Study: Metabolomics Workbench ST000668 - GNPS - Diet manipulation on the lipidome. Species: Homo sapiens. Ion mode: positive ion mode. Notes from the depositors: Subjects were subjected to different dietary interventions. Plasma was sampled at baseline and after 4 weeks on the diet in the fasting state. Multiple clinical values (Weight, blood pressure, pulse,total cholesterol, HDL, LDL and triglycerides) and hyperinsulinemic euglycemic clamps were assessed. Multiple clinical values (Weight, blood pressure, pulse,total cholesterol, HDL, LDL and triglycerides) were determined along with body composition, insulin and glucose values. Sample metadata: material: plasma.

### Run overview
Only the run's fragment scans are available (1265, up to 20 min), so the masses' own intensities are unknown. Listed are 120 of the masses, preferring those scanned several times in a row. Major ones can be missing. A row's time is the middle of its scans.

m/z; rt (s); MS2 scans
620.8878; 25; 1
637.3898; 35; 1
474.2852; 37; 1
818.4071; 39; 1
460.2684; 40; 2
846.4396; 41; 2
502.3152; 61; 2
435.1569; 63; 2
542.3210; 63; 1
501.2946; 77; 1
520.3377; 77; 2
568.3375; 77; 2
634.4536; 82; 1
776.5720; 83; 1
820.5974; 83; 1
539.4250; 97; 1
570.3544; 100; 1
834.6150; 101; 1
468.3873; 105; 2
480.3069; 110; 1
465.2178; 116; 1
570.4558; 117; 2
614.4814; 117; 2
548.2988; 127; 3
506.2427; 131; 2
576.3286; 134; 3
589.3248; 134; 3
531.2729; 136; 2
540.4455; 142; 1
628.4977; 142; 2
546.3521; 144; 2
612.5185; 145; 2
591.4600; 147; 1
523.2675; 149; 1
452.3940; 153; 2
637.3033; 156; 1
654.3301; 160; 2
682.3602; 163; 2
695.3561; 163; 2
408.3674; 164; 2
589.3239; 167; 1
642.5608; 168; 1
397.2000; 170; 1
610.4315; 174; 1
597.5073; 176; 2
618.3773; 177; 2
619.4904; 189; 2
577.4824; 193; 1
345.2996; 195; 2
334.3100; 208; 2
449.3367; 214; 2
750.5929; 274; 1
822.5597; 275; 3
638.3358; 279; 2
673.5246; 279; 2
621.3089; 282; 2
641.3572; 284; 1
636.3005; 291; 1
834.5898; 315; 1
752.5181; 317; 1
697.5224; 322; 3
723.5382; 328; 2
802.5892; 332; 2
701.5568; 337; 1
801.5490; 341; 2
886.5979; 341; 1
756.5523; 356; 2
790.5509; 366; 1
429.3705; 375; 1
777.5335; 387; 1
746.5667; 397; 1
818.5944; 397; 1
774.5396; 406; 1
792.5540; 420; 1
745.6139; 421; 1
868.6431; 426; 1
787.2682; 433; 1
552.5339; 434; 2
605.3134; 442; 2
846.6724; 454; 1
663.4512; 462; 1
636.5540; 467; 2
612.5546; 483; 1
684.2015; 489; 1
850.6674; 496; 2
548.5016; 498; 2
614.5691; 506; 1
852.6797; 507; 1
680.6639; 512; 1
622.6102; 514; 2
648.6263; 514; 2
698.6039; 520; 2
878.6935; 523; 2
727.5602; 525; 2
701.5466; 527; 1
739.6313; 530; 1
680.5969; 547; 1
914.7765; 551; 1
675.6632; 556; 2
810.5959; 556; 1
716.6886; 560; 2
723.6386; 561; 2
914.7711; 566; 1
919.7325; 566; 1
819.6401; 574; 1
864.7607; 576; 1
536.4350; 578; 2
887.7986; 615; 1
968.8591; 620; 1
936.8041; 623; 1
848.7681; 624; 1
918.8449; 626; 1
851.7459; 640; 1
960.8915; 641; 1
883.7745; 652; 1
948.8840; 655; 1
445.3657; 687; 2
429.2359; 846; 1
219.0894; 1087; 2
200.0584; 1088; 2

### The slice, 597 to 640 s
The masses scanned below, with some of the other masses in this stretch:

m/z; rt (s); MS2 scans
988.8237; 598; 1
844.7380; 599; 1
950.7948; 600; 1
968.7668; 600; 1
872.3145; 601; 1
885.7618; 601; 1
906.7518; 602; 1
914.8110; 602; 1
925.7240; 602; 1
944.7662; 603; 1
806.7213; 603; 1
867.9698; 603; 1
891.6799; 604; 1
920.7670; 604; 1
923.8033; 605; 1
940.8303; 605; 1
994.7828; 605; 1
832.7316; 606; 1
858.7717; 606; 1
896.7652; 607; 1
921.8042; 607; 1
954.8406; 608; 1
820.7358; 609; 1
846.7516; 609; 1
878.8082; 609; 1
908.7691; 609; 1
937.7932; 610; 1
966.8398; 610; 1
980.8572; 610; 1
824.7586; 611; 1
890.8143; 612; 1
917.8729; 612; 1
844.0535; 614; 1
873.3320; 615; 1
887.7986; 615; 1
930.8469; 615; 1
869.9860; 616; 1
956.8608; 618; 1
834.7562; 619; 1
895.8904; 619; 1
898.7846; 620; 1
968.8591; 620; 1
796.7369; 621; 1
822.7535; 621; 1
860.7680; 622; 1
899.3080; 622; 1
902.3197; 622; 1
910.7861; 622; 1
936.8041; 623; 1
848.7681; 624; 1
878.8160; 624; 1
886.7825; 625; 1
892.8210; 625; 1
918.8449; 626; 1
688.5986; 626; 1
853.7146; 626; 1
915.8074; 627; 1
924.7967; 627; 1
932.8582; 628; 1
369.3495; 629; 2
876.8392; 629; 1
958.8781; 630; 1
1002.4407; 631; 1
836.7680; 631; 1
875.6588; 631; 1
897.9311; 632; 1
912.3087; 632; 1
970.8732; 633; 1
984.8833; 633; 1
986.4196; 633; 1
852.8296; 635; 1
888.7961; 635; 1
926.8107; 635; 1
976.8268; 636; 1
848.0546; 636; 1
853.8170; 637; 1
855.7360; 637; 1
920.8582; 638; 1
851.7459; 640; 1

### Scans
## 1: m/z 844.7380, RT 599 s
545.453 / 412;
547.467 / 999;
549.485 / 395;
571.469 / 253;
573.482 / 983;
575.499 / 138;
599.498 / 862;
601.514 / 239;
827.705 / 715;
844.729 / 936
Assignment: Lipid: TG 50:4 (C53H94O6, [M+NH4]+). Only the total of carbons and double bonds is known.
Peaks: 545.453 C35H61O4+; 549.485 C35H65O4+; 571.469 C37H63O4+; 844.729 C53H98NO6+ (precursor)

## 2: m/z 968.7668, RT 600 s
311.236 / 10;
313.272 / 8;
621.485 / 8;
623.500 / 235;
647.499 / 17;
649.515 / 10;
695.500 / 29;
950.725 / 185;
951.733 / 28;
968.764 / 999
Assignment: triacylglycerol; TG 60:12; C63H98O6; [M+NH4]+.
Peaks: 311.236 C22H31O+; 623.500 C41H67O4+; 647.499 C43H67O4+; 649.515 C43H69O4+; 695.500 C47H67O4+; 968.764 C63H102NO6+ (precursor)

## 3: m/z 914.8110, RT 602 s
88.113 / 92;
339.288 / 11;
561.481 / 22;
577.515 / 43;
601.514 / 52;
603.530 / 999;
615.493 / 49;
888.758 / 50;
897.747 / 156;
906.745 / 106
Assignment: C58H108NO6+; most likely C58H104O6 as [M+NH4]+. No structure assigned. This scan alone may not settle the call.
Peaks: 603.530 C39H71O4+

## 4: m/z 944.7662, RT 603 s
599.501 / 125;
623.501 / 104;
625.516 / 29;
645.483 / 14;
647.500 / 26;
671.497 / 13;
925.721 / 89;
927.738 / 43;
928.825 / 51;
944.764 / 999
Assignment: [M+NH4]+ of TG 58:10, C61H98O6 (rule-based lipid annotation).
Peaks: 599.501 C39H67O4+; 623.501 C41H67O4+; 625.516 C41H69O4+; 645.483 C43H65O4+; 647.500 C43H67O4+; 927.738 C61H99O6+ loss of NH3; 944.764 C61H102NO6+ (precursor)

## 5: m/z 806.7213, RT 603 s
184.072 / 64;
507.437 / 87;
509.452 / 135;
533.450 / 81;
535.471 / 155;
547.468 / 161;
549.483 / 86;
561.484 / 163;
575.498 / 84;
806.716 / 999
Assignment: triacylglycerol; TG 47:2; C50H92O6; [M+NH4]+. Sum composition; the individual chains are not resolved.
Peaks: 507.437 C32H59O4+; 535.471 C34H63O4+; 547.468 C35H63O4+; 561.484 C36H65O4+; 806.716 C50H96NO6+ (precursor)

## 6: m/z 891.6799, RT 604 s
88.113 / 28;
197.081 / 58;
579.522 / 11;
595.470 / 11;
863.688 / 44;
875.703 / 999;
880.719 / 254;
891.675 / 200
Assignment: Ion formula probably C55H96KO6+. Another ion of the same compound would help confirm this. Much of the strong signal is not assigned to this ion.

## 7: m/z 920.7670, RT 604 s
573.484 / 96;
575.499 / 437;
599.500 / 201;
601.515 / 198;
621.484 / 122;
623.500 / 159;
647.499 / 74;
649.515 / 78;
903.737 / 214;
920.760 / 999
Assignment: Lipid: TG 56:8 (C59H98O6, [M+NH4]+). Sum composition; the individual chains are not resolved.
Peaks: 573.484 C37H65O4+; 575.499 C37H67O4+; 599.500 C39H67O4+; 601.515 C39H69O4+; 621.484 C41H65O4+; 623.500 C41H67O4+; 647.499 C43H67O4+; 649.515 C43H69O4+; 903.737 C59H99O6+ loss of NH3; 920.760 C59H102NO6+ (precursor)

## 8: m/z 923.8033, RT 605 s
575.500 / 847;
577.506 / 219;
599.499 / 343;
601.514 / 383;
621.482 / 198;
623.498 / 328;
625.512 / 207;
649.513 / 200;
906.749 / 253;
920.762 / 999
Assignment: Ion formula probably C60H107O6+.

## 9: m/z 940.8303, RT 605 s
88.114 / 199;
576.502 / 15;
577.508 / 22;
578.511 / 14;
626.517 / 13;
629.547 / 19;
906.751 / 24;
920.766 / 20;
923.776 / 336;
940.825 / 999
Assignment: The ion is C60H110NO6+. This scan alone may not settle the call.

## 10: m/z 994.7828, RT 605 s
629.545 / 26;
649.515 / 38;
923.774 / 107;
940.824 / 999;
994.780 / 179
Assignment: Ion formula probably C65H104NO6+. Much of the strong signal is not assigned to this ion.

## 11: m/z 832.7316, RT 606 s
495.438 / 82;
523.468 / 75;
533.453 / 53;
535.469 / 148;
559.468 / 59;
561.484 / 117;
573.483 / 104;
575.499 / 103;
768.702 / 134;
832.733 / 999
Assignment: The ion is C52H98NO6+. Class: Glycerolipids.
Peaks: 495.438 C31H59O4+; 523.468 C33H63O4+; 533.453 C34H61O4+; 535.469 C34H63O4+; 559.468 C36H63O4+; 561.484 C36H65O4+; 575.499 C37H67O4+; 768.702 C47H94NO6+ loss of C5H4; 832.733 C52H98NO6+ (precursor)

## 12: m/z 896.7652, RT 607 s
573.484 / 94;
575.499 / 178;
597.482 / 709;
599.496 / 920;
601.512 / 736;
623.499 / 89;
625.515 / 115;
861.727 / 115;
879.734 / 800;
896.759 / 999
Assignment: Formula only (level 4): ion C57H102NO6+; adduct uncertain.
Peaks: 573.484 C37H65O4+; 575.499 C37H67O4+; 623.499 C41H67O4+; 625.515 C41H69O4+; 861.727 C57H97O5+ loss of H2O + NH3; 896.759 C57H102NO6+ (precursor)

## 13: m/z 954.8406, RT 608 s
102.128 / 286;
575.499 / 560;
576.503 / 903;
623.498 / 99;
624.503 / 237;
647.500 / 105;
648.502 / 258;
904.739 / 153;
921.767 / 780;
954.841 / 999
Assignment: Ion formula probably C61H112NO6+. This scan alone may not settle the call.

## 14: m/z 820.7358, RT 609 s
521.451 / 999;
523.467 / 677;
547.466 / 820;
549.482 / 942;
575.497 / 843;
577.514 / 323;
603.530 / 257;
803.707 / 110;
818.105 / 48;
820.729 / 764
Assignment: triacylglycerol; TG 48:2; C51H94O6; [M+NH4]+.
Peaks: 603.530 C39H71O4+; 803.707 C51H95O6+ loss of NH3; 820.729 C51H98NO6+ (precursor)

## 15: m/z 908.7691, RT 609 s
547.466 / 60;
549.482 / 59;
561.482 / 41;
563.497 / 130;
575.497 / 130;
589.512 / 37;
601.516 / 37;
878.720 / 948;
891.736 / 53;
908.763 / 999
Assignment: Ion formula probably C58H102NO6+.
Peaks: 878.720 C56H96NO6+ loss of C2H6; 908.763 C58H102NO6+ (precursor)

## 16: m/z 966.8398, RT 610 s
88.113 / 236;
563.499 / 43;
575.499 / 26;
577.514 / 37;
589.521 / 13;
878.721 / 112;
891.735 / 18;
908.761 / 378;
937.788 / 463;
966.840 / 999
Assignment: Ion formula probably C62H112NO6+. This scan alone may not settle the call.

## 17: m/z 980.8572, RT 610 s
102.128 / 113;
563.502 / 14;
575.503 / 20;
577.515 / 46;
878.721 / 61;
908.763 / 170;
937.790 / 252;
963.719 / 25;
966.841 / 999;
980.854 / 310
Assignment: Ion formula probably C63H114NO6+. This scan alone may not settle the call.

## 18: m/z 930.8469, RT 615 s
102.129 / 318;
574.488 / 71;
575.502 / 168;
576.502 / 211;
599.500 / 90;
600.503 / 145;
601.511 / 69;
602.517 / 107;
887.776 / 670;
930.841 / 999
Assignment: Ion formula probably C59H112NO6+.

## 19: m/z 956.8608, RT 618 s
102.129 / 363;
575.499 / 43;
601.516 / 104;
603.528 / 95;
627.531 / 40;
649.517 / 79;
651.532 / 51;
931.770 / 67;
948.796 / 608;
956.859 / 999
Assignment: Ion formula probably C61H114NO6+. This scan alone may not settle the call.

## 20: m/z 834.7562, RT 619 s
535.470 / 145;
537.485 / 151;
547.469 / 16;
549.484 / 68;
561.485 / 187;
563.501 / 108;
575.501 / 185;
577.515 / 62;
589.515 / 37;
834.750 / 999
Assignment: [M+NH4]+ of TG 49:2, C52H96O6 (rule-based lipid annotation).
Peaks: 535.470 C34H63O4+; 537.485 C34H65O4+; 547.469 C35H63O4+; 549.484 C35H65O4+; 561.485 C36H65O4+; 563.501 C36H67O4+; 575.501 C37H67O4+; 577.515 C37H69O4+; 589.515 C38H69O4+; 834.750 C52H100NO6+ (precursor)

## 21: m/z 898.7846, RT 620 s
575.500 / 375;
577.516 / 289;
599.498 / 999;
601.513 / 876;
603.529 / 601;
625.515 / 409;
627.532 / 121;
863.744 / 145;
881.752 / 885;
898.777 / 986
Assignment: Lipid: TG 54:5 (C57H100O6, [M+NH4]+).
Peaks: 575.500 C37H67O4+; 577.516 C37H69O4+; 625.515 C41H69O4+; 627.532 C41H71O4+; 863.744 C57H99O5+ loss of H2O + NH3; 898.777 C57H104NO6+ (precursor)

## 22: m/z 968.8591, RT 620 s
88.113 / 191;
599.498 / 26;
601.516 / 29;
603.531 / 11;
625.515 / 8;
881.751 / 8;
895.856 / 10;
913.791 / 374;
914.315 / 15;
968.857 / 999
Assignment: Ion formula probably C62H114NO6+.

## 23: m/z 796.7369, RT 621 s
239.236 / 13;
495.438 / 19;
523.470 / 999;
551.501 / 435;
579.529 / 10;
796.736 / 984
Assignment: triacylglycerol; TG 46:0; C49H94O6; [M+NH4]+.
Peaks: 523.470 C33H63O4+; 551.501 C35H67O4+; 796.736 C49H98NO6+ (precursor)

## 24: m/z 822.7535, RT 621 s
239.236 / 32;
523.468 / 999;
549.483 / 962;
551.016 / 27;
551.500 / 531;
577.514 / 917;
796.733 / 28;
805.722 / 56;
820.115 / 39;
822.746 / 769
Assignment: Level 3: TG 48:1 | C51H96O6 | [M+NH4]+.
Peaks: 551.500 C35H67O4+; 805.722 C51H97O6+ loss of NH3; 822.746 C51H100NO6+ (precursor)

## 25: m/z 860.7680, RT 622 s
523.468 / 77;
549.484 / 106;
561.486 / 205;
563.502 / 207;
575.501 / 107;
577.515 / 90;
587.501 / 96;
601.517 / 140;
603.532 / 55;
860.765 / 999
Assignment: Level 3: TG 51:3 | C54H98O6 | [M+NH4]+. Sum composition; the individual chains are not resolved.
Peaks: 523.468 C33H63O4+; 549.484 C35H65O4+; 561.486 C36H65O4+; 563.502 C36H67O4+; 575.501 C37H67O4+; 577.515 C37H69O4+; 587.501 C38H67O4+; 601.517 C39H69O4+; 603.532 C39H71O4+; 860.765 C54H102NO6+ (precursor)

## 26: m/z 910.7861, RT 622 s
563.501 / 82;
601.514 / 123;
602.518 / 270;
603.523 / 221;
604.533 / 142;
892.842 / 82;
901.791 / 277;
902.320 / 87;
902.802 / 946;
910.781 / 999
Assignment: Ion formula probably C58H104NO6+.

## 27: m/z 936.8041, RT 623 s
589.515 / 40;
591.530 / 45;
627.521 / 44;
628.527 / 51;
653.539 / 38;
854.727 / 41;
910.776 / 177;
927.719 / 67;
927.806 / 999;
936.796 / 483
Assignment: Ion formula probably C60H106NO6+. This scan alone may not settle the call. Much of the strong signal is not assigned to this ion.

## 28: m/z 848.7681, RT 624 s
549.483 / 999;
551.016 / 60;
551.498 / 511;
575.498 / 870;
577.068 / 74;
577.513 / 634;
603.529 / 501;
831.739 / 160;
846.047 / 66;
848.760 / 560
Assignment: Level 3: TG 50:2 | C53H98O6 | [M+NH4]+. Sum composition; the individual chains are not resolved.
Peaks: 831.739 C53H99O6+ loss of NH3; 848.760 C53H102NO6+ (precursor)

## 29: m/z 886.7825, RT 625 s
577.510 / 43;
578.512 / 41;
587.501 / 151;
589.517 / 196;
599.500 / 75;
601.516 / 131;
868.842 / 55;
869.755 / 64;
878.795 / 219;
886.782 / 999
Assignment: [M+NH4]+ of TG 53:4, C56H100O6 (rule-based lipid annotation). Only the total of carbons and double bonds is known.
Peaks: 578.512 C36H68NO4+; 587.501 C38H67O4+; 589.517 C38H69O4+; 599.500 C39H67O4+; 601.516 C39H69O4+; 869.755 C56H101O6+ loss of NH3; 886.782 C56H104NO6+ (precursor)

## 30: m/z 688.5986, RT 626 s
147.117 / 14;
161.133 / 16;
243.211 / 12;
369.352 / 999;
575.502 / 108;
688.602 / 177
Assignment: [M+NH4]+ of CE 20:5, C47H74O2 (rule-based lipid annotation). Double-bond position and branching are not determined.
Peaks: 369.352 C27H45+; 575.502 C40H65NO+•; 688.602 C47H78NO2+ (precursor)

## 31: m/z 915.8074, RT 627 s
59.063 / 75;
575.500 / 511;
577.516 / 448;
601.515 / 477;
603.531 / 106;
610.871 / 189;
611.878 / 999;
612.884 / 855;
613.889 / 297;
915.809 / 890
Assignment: Ion formula probably C57H107N2O6+. Another ion of the same compound would help confirm this.

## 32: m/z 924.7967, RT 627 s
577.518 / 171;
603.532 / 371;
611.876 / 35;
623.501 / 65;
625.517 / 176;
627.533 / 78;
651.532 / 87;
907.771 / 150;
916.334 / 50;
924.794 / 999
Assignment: Lipid: TG 56:6 (C59H102O6, [M+NH4]+).
Peaks: 577.518 C37H69O4+; 603.532 C39H71O4+; 623.501 C41H67O4+; 625.517 C41H69O4+; 627.533 C41H71O4+; 651.532 C43H71O4+; 907.771 C59H103O6+ loss of NH3; 924.794 C59H106NO6+ (precursor)

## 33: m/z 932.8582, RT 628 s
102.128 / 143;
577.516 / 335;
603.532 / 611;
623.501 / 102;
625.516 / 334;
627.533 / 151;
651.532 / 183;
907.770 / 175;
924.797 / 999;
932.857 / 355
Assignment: The ion is C59H114NO6+. Much of the strong signal is not assigned to this ion.

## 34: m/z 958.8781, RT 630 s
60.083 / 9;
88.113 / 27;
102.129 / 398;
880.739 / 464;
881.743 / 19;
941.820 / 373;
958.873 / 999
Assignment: Ion formula probably C61H116NO6+.

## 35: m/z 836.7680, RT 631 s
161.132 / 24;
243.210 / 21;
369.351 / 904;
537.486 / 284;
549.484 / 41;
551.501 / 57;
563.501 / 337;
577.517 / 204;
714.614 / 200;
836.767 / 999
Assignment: Level 3: TG 49:1 | C52H98O6 | [M+NH4]+.
Peaks: 369.351 C27H45+; 537.486 C34H65O4+; 549.484 C35H65O4+; 551.501 C35H67O4+; 563.501 C36H67O4+; 577.517 C37H69O4+; 836.767 C52H102NO6+ (precursor)

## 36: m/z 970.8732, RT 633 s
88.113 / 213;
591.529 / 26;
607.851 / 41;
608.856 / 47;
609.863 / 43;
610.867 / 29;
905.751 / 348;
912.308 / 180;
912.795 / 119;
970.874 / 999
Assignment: Ion formula probably C62H116NO6+. This scan alone may not settle the call.

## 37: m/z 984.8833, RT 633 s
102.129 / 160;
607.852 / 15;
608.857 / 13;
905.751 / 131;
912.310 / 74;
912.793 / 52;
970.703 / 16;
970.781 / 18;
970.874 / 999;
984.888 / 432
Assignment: Ion formula probably C63H116NO6+. The selected precursor is its M+2 isotope peak.

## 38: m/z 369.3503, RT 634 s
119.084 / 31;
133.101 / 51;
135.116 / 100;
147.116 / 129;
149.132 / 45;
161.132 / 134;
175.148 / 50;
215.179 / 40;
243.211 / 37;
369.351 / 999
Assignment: The ion is C27H45+. Class: Steroids and steroid derivatives.
Peaks: 133.101 C10H13+; 135.116 C10H15+; 147.116 C11H15+; 149.132 C11H17+; 161.132 C12H17+; 175.148 C13H19+; 215.179 C16H23+; 243.211 C18H27+; 369.351 C27H45+ (precursor)

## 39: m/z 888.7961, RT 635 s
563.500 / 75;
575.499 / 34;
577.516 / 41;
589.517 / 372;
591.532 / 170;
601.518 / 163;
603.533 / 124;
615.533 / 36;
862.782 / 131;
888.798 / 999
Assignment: The ion is C56H106NO6+. Class: Glycerolipids.
Peaks: 563.500 C36H67O4+; 575.499 C37H67O4+; 577.516 C37H69O4+; 589.517 C38H69O4+; 591.532 C38H71O4+; 601.518 C39H69O4+; 603.533 C39H71O4+; 615.533 C40H71O4+; 862.782 C54H104NO6+ loss of C2H2; 888.798 C56H106NO6+ (precursor)

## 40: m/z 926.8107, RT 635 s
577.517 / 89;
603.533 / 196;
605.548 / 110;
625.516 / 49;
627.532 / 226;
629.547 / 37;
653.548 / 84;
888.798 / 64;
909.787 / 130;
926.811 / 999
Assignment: The ion is C59H108NO6+. Class: Glycerolipids.
Peaks: 577.517 C37H69O4+; 603.533 C39H71O4+; 605.548 C39H73O4+; 625.516 C41H69O4+; 627.532 C41H71O4+; 629.547 C41H73O4+; 653.548 C43H73O4+; 888.798 C56H106NO6+ loss of C3H2; 909.787 C59H105O6+ loss of NH3; 926.811 C59H108NO6+ (precursor)

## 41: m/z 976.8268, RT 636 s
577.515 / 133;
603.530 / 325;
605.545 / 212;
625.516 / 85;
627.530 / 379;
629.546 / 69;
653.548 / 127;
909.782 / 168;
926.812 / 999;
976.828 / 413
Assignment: The ion is C63H110NO6+. Class: Glycerolipids.
Peaks: 577.515 C37H69O4+; 603.530 C39H71O4+; 625.516 C41H69O4+; 627.530 C41H71O4+; 629.546 C41H73O4+; 653.548 C43H73O4+; 926.812 C59H108NO6+ loss of C4H2; 976.828 C63H110NO6+ (precursor)

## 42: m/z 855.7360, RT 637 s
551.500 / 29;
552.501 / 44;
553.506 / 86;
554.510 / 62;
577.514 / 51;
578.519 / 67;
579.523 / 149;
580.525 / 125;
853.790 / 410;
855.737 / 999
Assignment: Ion formula probably C53H100NaO6+. This scan alone may not settle the call.

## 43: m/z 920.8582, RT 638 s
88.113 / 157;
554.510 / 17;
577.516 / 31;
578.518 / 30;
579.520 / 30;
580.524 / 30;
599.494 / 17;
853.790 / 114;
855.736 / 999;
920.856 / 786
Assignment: Ion formula probably C58H114NO6+.

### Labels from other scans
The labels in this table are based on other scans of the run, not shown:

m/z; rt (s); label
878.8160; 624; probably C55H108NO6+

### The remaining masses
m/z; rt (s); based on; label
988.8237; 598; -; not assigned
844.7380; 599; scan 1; TG 50:4, C53H94O6 [M+NH4]+
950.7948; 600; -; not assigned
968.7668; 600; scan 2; TG 60:12, C63H98O6 [M+NH4]+
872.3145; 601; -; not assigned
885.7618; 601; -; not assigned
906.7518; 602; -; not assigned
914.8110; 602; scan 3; probably C58H104O6 [M+NH4]+
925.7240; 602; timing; probably [M+Na]+ of the molecule that gives 920.7670 (TG 56:8)
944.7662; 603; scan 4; TG 58:10, C61H98O6 [M+NH4]+
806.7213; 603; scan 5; TG 47:2, C50H92O6 [M+NH4]+
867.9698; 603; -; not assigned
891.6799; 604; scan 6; tentatively C55H96KO6+ (the spectrum may be mixed)
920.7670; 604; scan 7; TG 56:8, C59H98O6 [M+NH4]+
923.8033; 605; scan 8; tentatively C60H107O6+
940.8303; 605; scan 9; probably C60H110NO6+
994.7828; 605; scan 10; tentatively C65H104NO6+ (the spectrum may be mixed)
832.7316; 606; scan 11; C52H98NO6+
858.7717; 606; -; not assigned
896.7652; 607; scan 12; C57H102NO6+
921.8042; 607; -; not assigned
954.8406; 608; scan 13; tentatively C61H112NO6+
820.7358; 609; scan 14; TG 48:2, C51H94O6 [M+NH4]+
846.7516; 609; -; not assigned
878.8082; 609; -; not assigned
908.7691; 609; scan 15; tentatively C58H102NO6+
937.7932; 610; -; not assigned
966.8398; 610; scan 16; tentatively C62H112NO6+
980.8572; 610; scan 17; tentatively C63H114NO6+
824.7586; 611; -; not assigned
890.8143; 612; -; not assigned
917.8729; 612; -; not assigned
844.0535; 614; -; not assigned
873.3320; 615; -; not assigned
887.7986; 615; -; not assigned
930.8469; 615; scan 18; tentatively C59H112NO6+
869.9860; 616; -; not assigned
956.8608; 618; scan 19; tentatively C61H114NO6+
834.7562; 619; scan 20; TG 49:2, C52H96O6 [M+NH4]+
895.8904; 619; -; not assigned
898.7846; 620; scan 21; TG 54:5, C57H100O6 [M+NH4]+
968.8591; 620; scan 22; tentatively C62H114NO6+
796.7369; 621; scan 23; TG 46:0, C49H94O6 [M+NH4]+
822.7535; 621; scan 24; TG 48:1, C51H96O6 [M+NH4]+
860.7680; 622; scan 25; TG 51:3, C54H98O6 [M+NH4]+
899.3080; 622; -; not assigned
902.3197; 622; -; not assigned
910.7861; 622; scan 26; tentatively C58H104NO6+
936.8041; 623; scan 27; tentatively C60H106NO6+ (the spectrum may be mixed)
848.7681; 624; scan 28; TG 50:2, C53H98O6 [M+NH4]+
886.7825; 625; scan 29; TG 53:4, C56H100O6 [M+NH4]+
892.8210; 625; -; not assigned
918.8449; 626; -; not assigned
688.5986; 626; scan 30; CE 20:5, C47H74O2 [M+NH4]+
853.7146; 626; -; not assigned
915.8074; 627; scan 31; tentatively C57H107N2O6+
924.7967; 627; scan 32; TG 56:6, C59H102O6 [M+NH4]+
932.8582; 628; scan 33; probably C59H114NO6+ (the spectrum may be mixed)
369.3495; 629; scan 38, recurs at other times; C27H45+ (perhaps background, or a peak's tail)
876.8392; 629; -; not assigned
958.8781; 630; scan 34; tentatively C61H116NO6+
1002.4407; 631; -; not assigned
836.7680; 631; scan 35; TG 49:1, C52H98O6 [M+NH4]+
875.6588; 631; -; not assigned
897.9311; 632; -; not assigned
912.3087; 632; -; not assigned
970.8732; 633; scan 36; tentatively C62H116NO6+
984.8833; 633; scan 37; perhaps an isotope peak of C63H116NO6+
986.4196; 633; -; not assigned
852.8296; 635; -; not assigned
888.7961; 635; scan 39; C56H106NO6+
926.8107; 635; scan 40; C59H108NO6+
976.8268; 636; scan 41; C63H110NO6+
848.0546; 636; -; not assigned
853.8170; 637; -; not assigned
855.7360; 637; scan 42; tentatively C53H100NaO6+
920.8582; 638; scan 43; tentatively C58H114NO6+
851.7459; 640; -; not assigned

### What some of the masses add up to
- At 604 s, 2 masses probably come from one molecule, TG 56:8 (C59H98O6): 920.7670 [M+NH4]+ and 925.7240 [M+Na]+.